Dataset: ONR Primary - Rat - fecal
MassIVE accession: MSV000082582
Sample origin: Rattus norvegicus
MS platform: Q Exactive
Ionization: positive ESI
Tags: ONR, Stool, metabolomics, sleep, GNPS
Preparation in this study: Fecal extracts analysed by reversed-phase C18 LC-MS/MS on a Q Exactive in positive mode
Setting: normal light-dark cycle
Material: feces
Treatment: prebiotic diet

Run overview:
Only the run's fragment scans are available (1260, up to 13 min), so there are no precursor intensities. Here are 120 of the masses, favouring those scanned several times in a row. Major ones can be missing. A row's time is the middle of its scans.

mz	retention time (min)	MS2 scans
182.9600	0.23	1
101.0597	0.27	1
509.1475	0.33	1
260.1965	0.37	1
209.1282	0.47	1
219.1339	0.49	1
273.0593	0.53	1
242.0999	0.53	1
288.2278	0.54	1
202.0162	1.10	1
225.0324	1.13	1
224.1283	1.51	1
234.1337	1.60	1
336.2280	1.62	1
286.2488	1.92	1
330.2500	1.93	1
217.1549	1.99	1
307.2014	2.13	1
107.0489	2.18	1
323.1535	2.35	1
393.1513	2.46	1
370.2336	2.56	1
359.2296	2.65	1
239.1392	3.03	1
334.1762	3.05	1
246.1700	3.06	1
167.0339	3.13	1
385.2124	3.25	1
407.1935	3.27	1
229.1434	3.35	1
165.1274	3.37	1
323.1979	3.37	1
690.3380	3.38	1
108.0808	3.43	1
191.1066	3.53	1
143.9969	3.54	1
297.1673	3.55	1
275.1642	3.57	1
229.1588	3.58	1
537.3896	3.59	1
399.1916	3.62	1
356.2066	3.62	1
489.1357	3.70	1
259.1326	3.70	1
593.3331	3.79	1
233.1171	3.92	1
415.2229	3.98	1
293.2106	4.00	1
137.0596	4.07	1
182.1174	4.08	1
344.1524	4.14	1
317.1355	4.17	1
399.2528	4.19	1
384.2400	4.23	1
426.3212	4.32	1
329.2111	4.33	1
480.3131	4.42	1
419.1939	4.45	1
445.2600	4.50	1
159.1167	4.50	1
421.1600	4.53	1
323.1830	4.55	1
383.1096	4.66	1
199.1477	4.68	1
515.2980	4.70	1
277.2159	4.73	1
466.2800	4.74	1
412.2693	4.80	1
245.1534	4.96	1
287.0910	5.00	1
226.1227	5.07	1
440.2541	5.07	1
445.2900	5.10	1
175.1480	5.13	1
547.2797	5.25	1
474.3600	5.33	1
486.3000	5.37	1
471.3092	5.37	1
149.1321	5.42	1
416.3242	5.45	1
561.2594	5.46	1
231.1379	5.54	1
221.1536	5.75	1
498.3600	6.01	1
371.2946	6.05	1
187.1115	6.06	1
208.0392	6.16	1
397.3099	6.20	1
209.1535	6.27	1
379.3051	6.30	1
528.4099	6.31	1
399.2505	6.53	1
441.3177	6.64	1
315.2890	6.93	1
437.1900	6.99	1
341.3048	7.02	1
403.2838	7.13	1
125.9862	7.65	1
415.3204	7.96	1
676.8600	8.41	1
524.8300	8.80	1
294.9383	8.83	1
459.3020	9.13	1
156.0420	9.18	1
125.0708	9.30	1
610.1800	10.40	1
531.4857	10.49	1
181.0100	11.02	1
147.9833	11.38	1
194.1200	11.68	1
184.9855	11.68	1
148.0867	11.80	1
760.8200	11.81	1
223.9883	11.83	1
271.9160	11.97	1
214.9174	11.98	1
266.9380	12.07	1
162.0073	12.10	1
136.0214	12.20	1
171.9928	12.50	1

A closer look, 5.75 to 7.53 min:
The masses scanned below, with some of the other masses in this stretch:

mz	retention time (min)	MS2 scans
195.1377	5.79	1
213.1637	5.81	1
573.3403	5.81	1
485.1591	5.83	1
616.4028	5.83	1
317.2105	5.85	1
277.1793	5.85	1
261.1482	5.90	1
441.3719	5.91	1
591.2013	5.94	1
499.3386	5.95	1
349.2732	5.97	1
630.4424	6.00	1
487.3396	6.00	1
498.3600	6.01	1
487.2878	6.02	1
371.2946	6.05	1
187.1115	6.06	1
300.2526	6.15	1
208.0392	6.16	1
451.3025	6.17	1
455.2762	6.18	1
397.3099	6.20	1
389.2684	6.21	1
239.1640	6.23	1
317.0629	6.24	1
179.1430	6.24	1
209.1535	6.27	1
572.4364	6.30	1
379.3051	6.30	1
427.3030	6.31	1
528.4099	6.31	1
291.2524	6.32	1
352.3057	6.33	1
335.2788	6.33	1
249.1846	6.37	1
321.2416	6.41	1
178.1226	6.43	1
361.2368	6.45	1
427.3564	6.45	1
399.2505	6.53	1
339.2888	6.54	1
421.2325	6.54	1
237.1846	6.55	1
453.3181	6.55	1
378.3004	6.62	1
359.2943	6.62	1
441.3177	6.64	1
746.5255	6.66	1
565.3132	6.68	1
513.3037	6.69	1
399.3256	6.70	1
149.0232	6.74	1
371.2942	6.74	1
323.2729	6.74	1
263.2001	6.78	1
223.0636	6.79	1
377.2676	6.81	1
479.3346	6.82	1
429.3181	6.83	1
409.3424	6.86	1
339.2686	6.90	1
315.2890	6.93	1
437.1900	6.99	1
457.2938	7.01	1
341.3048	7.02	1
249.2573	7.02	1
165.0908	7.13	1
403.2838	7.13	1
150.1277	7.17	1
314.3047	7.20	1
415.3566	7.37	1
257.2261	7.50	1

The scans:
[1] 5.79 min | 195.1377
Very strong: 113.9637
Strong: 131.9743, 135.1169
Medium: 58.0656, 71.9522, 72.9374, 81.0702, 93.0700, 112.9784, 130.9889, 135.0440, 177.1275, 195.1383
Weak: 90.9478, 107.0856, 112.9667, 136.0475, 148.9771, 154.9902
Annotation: Losses from the precursor: C2H4O2 to 135.1169. Fragments: 177.1275 C12H17O+, 135.1169 C10H15+, 81.0702 C6H9+. Likely formula C12H18O2 ([M+H]+, ion C12H19O2+). Much of the strong signal is not assigned to this ion.

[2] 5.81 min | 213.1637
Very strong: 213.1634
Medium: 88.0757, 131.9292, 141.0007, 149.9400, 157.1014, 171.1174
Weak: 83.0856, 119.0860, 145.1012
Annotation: Peaks explained: 171.1174 C13H15+, 157.1014 C12H13+, 145.1012 C11H13+. The ion is C16H21+. Estimated probability 0.99.
Ranked candidates for C16H22O [M+H-H2O]+: 1,1,4a-trimethyl-3,4,9,9a-tetrahydro-2H-fluoren-9-ol, CC1(C)CCCC2(C)c3ccccc3C(O)C12 0.06; 1,4a-dimethyl-2,3,4,9,10,10a-hexahydrophenanthren-1-ol, CC1(O)CCCC2(C)c3ccccc3CCC12 0.06; 2,4a-dimethyl-1,3,4,9,10,10a-hexahydrophenanthren-2-ol, CC1(O)CCC2(C)c3ccccc3CCC2C1 0.05; not listed 0.83

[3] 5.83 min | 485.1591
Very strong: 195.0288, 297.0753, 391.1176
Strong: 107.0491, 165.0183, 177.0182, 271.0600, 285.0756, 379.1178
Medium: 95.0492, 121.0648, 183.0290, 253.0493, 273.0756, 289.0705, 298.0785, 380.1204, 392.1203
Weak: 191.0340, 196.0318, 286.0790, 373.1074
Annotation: Assigned ions: 391.1176 C23H19O6+, 297.0753 C17H13O5+, 195.0288 C9H7O5+. Likely formula C29H24O7 ([M+H]+, ion C29H25O7+). Estimated probability 1.00. Likely class: Diarylheptanoids.

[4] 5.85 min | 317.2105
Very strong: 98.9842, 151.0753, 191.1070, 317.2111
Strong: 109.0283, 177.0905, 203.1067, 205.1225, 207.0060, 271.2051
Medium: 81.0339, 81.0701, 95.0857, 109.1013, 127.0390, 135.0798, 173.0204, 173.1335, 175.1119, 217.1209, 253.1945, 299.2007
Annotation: Losses from the precursor: H2O to 299.2007, CH2O2 to 271.2051, CH2O2 + H2O to 253.1945. Assigned ions: 191.1070 C12H15O2+, 177.0905 C11H13O2+, 151.0753 C9H11O2+, 109.0283 C6H5O2+. Likely formula C20H28O3 ([M+H]+, ion C20H29O3+). Estimated probability 0.71.

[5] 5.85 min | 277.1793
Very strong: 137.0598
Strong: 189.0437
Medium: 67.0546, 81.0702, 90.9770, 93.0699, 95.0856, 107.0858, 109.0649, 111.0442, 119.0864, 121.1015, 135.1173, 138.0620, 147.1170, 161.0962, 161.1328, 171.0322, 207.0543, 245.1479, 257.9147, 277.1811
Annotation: Ion formula probably C17H25O3+. This scan alone may not settle the call. Estimated probability 0.87.

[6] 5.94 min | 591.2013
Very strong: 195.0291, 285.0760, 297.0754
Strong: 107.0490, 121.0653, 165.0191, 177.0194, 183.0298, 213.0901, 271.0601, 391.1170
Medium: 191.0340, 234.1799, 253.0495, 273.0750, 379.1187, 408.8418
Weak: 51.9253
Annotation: Fragments: 391.1170 C23H19O6+, 297.0754 C17H13O5+, 285.0760 C16H13O5+, 195.0291 C9H7O5+. Likely formula C36H30O8 ([M+H]+, ion C36H31O8+). Estimated probability 0.96. Likely class: Diarylheptanoids.

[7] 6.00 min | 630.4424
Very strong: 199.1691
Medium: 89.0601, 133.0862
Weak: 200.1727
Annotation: Assigned ions: 199.1691 C12H23O2+, 133.0862 C6H13O3+, 89.0601 C4H9O2+. [M+NH4]+ of C30H60O12, probably CCCCCCCCCC(=O)OCCOCCOCCOCCOCCOCCOCCOCCOCCOCCO. Estimated probability 0.74. Likely class: Fatty Acyls.
Ranked candidates for C30H60O12 [M+NH4]+: CCCCCCCCCC(=O)OCCOCCOCCOCCOCCOCCOCCOCCOCCOCCO 0.74; not listed 0.26

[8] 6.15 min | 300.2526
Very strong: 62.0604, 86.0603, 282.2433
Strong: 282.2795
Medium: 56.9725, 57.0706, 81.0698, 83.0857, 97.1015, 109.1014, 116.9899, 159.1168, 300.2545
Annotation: Assigned product ions: 282.2433 C17H32NO2+, 86.0603 C4H8NO+, 62.0604 C2H8NO+. Likely formula C17H33NO3 ([M+H]+, ion C17H34NO3+). Estimated probability 0.85.
Ranked candidates for C17H33NO3 [M+H]+: CCCCCCCCCCCCC(=O)CC(=O)NCCO (in silico) 0.06; 2-[methyl(tetradecanoyl)amino]acetic acid, CCCCCCCCCCCCCC(=O)N(C)CC(=O)O 0.03; CCCCC(=O)CCCCCCCCCC(=O)NCCO (in silico) 0.03; not listed 0.88

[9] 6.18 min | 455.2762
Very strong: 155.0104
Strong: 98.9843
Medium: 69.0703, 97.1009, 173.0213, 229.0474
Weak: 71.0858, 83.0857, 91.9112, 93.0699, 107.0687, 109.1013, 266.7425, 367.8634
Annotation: Fragments: 229.0474 C6H14O7P+, 173.0213 C3H10O6P+, 155.0104 C3H8O5P+, 98.9843 H4O4P+, 97.1009 C7H13+, 69.0703 C5H9+. Likely formula C21H43O8P ([M+H]+, ion C21H44O8P+). Estimated probability 0.96. Likely class: Glycerophospholipids.

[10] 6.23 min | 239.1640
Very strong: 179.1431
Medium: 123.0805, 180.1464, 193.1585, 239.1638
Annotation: Losses from the precursor: CH2O2 to 193.1585, C2H4O2 to 179.1431. Assigned product ions: 193.1585 C13H21O+, 179.1431 C12H19O+, 123.0805 C8H11O+. [M+H]+ of C14H22O3; a weak lead is 3,4-Dimethyl-5-pentyl-2-furanpropanoic acid, CCCCCc1oc(CCC(=O)O)c(C)c1C or something close to it. Estimated probability 0.57.
Ranked candidates for C14H22O3 [M+H]+: 3,4-Dimethyl-5-pentyl-2-furanpropanoic acid, CCCCCc1oc(CCC(=O)O)c(C)c1C 0.44; not listed 0.56

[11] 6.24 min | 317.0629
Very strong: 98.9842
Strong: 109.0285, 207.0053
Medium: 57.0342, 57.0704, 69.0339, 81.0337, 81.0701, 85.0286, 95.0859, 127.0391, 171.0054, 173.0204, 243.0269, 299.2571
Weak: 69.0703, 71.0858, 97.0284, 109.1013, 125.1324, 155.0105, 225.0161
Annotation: Peaks explained: 207.0053 C6H8O6P+, 109.0285 C6H5O2+, 98.9842 H4O4P+. The ion is C9H18O10P+. Estimated probability 1.00.

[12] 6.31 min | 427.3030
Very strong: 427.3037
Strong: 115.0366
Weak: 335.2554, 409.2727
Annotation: Peaks explained: 335.2554 C19H36NaO3+, 115.0366 C3H8NaO3+. Likely formula C22H44O6 ([M+Na]+, ion C22H44NaO6+). Estimated probability 0.98.

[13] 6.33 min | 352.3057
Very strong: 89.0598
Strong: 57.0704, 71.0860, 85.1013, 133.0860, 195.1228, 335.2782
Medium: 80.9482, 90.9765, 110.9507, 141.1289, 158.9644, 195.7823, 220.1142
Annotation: Assigned product ions: 335.2782 C18H39O5+, 195.1228 C8H19O5+, 85.1013 C6H13+, 71.0860 C5H11+, 57.0704 C4H9+. [M+NH4]+ of C18H38O5; a weak lead is 2-[2-[2-(2-decoxyethoxy)ethoxy]ethoxy]ethanol, CCCCCCCCCCOCCOCCOCCOCCO or something close to it. Estimated probability 0.62. Likely class: Organooxygen compounds.

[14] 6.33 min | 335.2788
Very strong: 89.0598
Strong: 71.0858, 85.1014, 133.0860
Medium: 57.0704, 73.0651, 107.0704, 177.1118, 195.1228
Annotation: Elutes with scan 13, and the two masses fit one molecule, C18H38O5, as [M+NH4]+ there and [M+H]+ here. That would make the ion C18H39O5+.

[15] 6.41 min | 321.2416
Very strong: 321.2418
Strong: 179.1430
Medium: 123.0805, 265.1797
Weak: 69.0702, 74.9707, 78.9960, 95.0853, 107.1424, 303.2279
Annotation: Assigned product ions: 179.1430 C12H19O+, 123.0805 C8H11O+. The ion is C20H33O3+. Estimated probability 1.00.

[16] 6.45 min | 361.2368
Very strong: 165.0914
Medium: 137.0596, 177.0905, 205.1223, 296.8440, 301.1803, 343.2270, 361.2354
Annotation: Fragment formulas: 165.0914 C10H13O2+, 137.0596 C8H9O2+. The ion is C22H33O4+. Estimated probability 1.00. Likely class: Benzopyrans.

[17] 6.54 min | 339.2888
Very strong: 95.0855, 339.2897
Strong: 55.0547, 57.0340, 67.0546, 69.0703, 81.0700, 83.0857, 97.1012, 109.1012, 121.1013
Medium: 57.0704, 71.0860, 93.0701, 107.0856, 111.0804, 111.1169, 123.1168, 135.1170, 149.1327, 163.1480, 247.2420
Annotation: Assigned product ions: 109.1012 C8H13+, 95.0855 C7H11+, 83.0857 C6H11+, 81.0700 C6H9+, 69.0703 C5H9+, 67.0546 C5H7+. Likely formula C21H40O4 ([M+H-H2O]+, ion C21H39O3+). Estimated probability 0.98. Likely class: Glycerolipids.

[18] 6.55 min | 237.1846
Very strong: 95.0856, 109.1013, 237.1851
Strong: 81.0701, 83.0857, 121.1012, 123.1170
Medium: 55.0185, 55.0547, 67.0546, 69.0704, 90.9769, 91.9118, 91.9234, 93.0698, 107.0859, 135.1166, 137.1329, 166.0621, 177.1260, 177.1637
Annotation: Losses from the precursor: C2H4O2 to 177.1637. Fragments: 121.1012 C9H13+, 109.1013 C8H13+, 95.0856 C7H11+. Likely formula C15H24O2 ([M+H]+, ion C15H25O2+). Estimated probability 0.85.

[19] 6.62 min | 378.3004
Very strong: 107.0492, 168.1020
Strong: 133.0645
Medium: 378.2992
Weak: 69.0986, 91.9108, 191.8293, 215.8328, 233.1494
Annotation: The ion is C23H40NO3+. Estimated probability 1.00. Likely class: Benzene and substituted derivatives.

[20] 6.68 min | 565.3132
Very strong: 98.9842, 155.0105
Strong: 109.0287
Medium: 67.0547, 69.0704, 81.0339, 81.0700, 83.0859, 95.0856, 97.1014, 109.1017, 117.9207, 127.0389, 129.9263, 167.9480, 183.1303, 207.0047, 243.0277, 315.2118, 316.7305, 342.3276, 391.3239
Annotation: Assigned ions: 155.0105 C3H8O5P+, 127.0389 C6H7O3+, 109.0287 C6H5O2+, 98.9842 H4O4P+. Ion formula probably C27H50O10P+. Estimated probability 0.74. Likely class: Glycerophospholipids.

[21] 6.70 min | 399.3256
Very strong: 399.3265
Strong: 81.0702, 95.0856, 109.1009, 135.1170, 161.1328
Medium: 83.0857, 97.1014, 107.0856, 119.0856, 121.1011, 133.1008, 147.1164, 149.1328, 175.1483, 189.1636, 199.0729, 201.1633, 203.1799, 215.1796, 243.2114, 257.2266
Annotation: Fragment formulas: 215.1796 C16H23+, 161.1328 C12H17+, 135.1170 C10H15+, 109.1009 C8H13+, 95.0856 C7H11+, 81.0702 C6H9+. The ion is C27H43O2+. Estimated probability 1.00. Likely class: Steroids and steroid derivatives.

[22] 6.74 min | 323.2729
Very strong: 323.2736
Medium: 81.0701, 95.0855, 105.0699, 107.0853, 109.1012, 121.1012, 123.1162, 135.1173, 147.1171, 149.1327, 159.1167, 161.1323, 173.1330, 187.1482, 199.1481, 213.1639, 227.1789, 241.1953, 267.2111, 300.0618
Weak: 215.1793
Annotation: Assigned ions: 213.1639 C16H21+, 187.1482 C14H19+. The ion is C24H35+. Estimated probability 0.94.

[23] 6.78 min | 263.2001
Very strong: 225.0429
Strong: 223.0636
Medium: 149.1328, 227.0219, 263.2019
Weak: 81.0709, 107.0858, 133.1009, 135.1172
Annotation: Likely siloxane background ion. Estimated probability 0.95.

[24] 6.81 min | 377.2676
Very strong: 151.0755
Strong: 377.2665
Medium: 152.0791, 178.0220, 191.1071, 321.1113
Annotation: Tentative formulas, best first: C23H37O4+, score 0.15. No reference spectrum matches.

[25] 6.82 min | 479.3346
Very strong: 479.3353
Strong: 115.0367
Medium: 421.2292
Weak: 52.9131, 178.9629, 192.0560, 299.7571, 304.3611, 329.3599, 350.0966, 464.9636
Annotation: Ion formula probably C26H48NaO6+. This scan alone may not settle the call.

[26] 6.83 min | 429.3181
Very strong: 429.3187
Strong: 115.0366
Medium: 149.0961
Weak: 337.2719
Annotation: Fragments: 337.2719 C19H38NaO3+, 149.0961 C10H13O+, 115.0366 C3H8NaO3+. Likely formula C22H46O6 ([M+Na]+, ion C22H46NaO6+). Estimated probability 0.96.

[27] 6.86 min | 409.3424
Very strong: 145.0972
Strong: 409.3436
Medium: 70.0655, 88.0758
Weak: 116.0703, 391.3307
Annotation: Assigned ions: 145.0972 C6H13N2O2+, 88.0758 C4H10NO+, 70.0655 C4H8N+. The ion is C24H45N2O3+. Estimated probability 0.99. Likely class: Carboxylic acids and derivatives.

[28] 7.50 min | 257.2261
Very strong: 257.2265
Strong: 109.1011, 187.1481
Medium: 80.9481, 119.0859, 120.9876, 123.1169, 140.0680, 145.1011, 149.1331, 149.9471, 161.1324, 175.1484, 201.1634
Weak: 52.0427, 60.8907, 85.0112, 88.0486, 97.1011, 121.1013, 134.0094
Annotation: Losses from the precursor: C4H8 to 201.1634. The ion is C19H29+. This scan alone may not settle the call. Estimated probability 0.94.

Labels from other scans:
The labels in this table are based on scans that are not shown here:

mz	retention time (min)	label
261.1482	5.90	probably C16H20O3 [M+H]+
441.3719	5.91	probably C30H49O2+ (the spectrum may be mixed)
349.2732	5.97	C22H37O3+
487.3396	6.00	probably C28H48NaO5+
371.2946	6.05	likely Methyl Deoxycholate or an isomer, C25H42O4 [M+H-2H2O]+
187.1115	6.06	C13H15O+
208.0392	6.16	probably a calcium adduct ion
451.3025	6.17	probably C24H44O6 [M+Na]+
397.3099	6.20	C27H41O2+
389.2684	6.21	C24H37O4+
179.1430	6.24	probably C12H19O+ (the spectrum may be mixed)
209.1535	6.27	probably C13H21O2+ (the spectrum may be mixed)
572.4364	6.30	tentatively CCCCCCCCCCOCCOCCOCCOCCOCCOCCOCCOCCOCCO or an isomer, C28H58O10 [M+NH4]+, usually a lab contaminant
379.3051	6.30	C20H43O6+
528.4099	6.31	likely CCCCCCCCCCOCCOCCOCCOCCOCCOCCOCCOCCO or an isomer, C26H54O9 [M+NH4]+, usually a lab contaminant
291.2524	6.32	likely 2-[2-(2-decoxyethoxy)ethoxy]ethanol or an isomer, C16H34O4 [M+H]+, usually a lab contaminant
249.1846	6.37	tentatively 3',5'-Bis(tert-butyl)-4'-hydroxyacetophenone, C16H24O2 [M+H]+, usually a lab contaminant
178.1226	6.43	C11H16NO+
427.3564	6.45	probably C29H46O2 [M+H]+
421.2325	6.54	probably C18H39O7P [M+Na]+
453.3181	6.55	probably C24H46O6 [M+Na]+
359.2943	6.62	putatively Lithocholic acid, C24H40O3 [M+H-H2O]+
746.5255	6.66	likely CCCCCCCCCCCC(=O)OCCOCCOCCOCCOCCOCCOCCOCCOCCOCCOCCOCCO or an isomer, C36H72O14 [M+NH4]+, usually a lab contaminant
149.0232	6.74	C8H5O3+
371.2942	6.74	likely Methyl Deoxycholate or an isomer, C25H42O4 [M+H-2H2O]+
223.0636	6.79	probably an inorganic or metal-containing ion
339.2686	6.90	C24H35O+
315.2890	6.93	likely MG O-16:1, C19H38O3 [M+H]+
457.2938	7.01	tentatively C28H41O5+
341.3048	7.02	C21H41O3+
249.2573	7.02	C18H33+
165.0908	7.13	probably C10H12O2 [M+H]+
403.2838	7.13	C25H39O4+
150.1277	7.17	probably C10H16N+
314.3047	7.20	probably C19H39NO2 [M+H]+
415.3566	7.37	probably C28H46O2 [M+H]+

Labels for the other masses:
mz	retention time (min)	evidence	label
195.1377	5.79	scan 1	probably C12H18O2 [M+H]+ (the spectrum may be mixed)
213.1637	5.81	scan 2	C16H21+
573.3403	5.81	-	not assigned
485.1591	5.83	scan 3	probably C29H24O7 [M+H]+
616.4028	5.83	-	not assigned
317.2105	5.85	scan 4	probably C20H28O3 [M+H]+
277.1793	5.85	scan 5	tentatively C17H25O3+
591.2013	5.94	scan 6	probably C36H30O8 [M+H]+
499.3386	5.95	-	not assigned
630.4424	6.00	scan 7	likely CCCCCCCCCC(=O)OCCOCCOCCOCCOCCOCCOCCOCCOCCOCCO, C30H60O12 [M+NH4]+, usually a lab contaminant
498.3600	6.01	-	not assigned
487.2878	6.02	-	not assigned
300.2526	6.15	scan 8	probably C17H33NO3 [M+H]+
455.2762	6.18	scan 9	probably C21H43O8P [M+H]+
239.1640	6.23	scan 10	tentatively 3,4-Dimethyl-5-pentyl-2-furanpropanoic acid or an isomer, C14H22O3 [M+H]+
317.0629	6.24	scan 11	C9H18O10P+
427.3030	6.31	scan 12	probably C22H44O6 [M+Na]+
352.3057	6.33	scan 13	tentatively 2-[2-[2-(2-decoxyethoxy)ethoxy]ethoxy]ethanol or an isomer, C18H38O5 [M+NH4]+, usually a lab contaminant
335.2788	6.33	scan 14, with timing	probably [M+H]+ of the molecule that gives 352.3057 (C18H38O5), usually a lab contaminant
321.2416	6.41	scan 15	C20H33O3+
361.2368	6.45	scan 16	C22H33O4+
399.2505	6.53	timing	probably [M+H]+ of the molecule that gives 421.2325 (C18H39O7P)
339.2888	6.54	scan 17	probably C21H40O4 [M+H-H2O]+
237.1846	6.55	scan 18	probably C15H24O2 [M+H]+
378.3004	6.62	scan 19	C23H40NO3+
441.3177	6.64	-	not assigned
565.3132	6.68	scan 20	tentatively C27H50O10P+
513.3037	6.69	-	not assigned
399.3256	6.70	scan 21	C27H43O2+
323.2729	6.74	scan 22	C24H35+
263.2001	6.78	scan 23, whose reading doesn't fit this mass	not assigned
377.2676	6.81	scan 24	not assigned
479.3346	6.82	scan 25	tentatively C26H48NaO6+
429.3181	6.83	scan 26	probably C22H46O6 [M+Na]+
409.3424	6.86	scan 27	C24H45N2O3+
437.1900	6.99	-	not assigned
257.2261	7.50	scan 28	probably C19H29+

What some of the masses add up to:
- At 6.33 min, 2 masses probably come from one molecule, tentatively 2-[2-[2-(2-decoxyethoxy)ethoxy]ethoxy]ethanol or an isomer (C18H38O5), usually a lab contaminant: 352.3057 [M+NH4]+ and 335.2788 [M+H]+.
- At 6.54 min, 2 masses probably come from one molecule, C18H39O7P: 421.2325 [M+Na]+ and 399.2505 [M+H]+.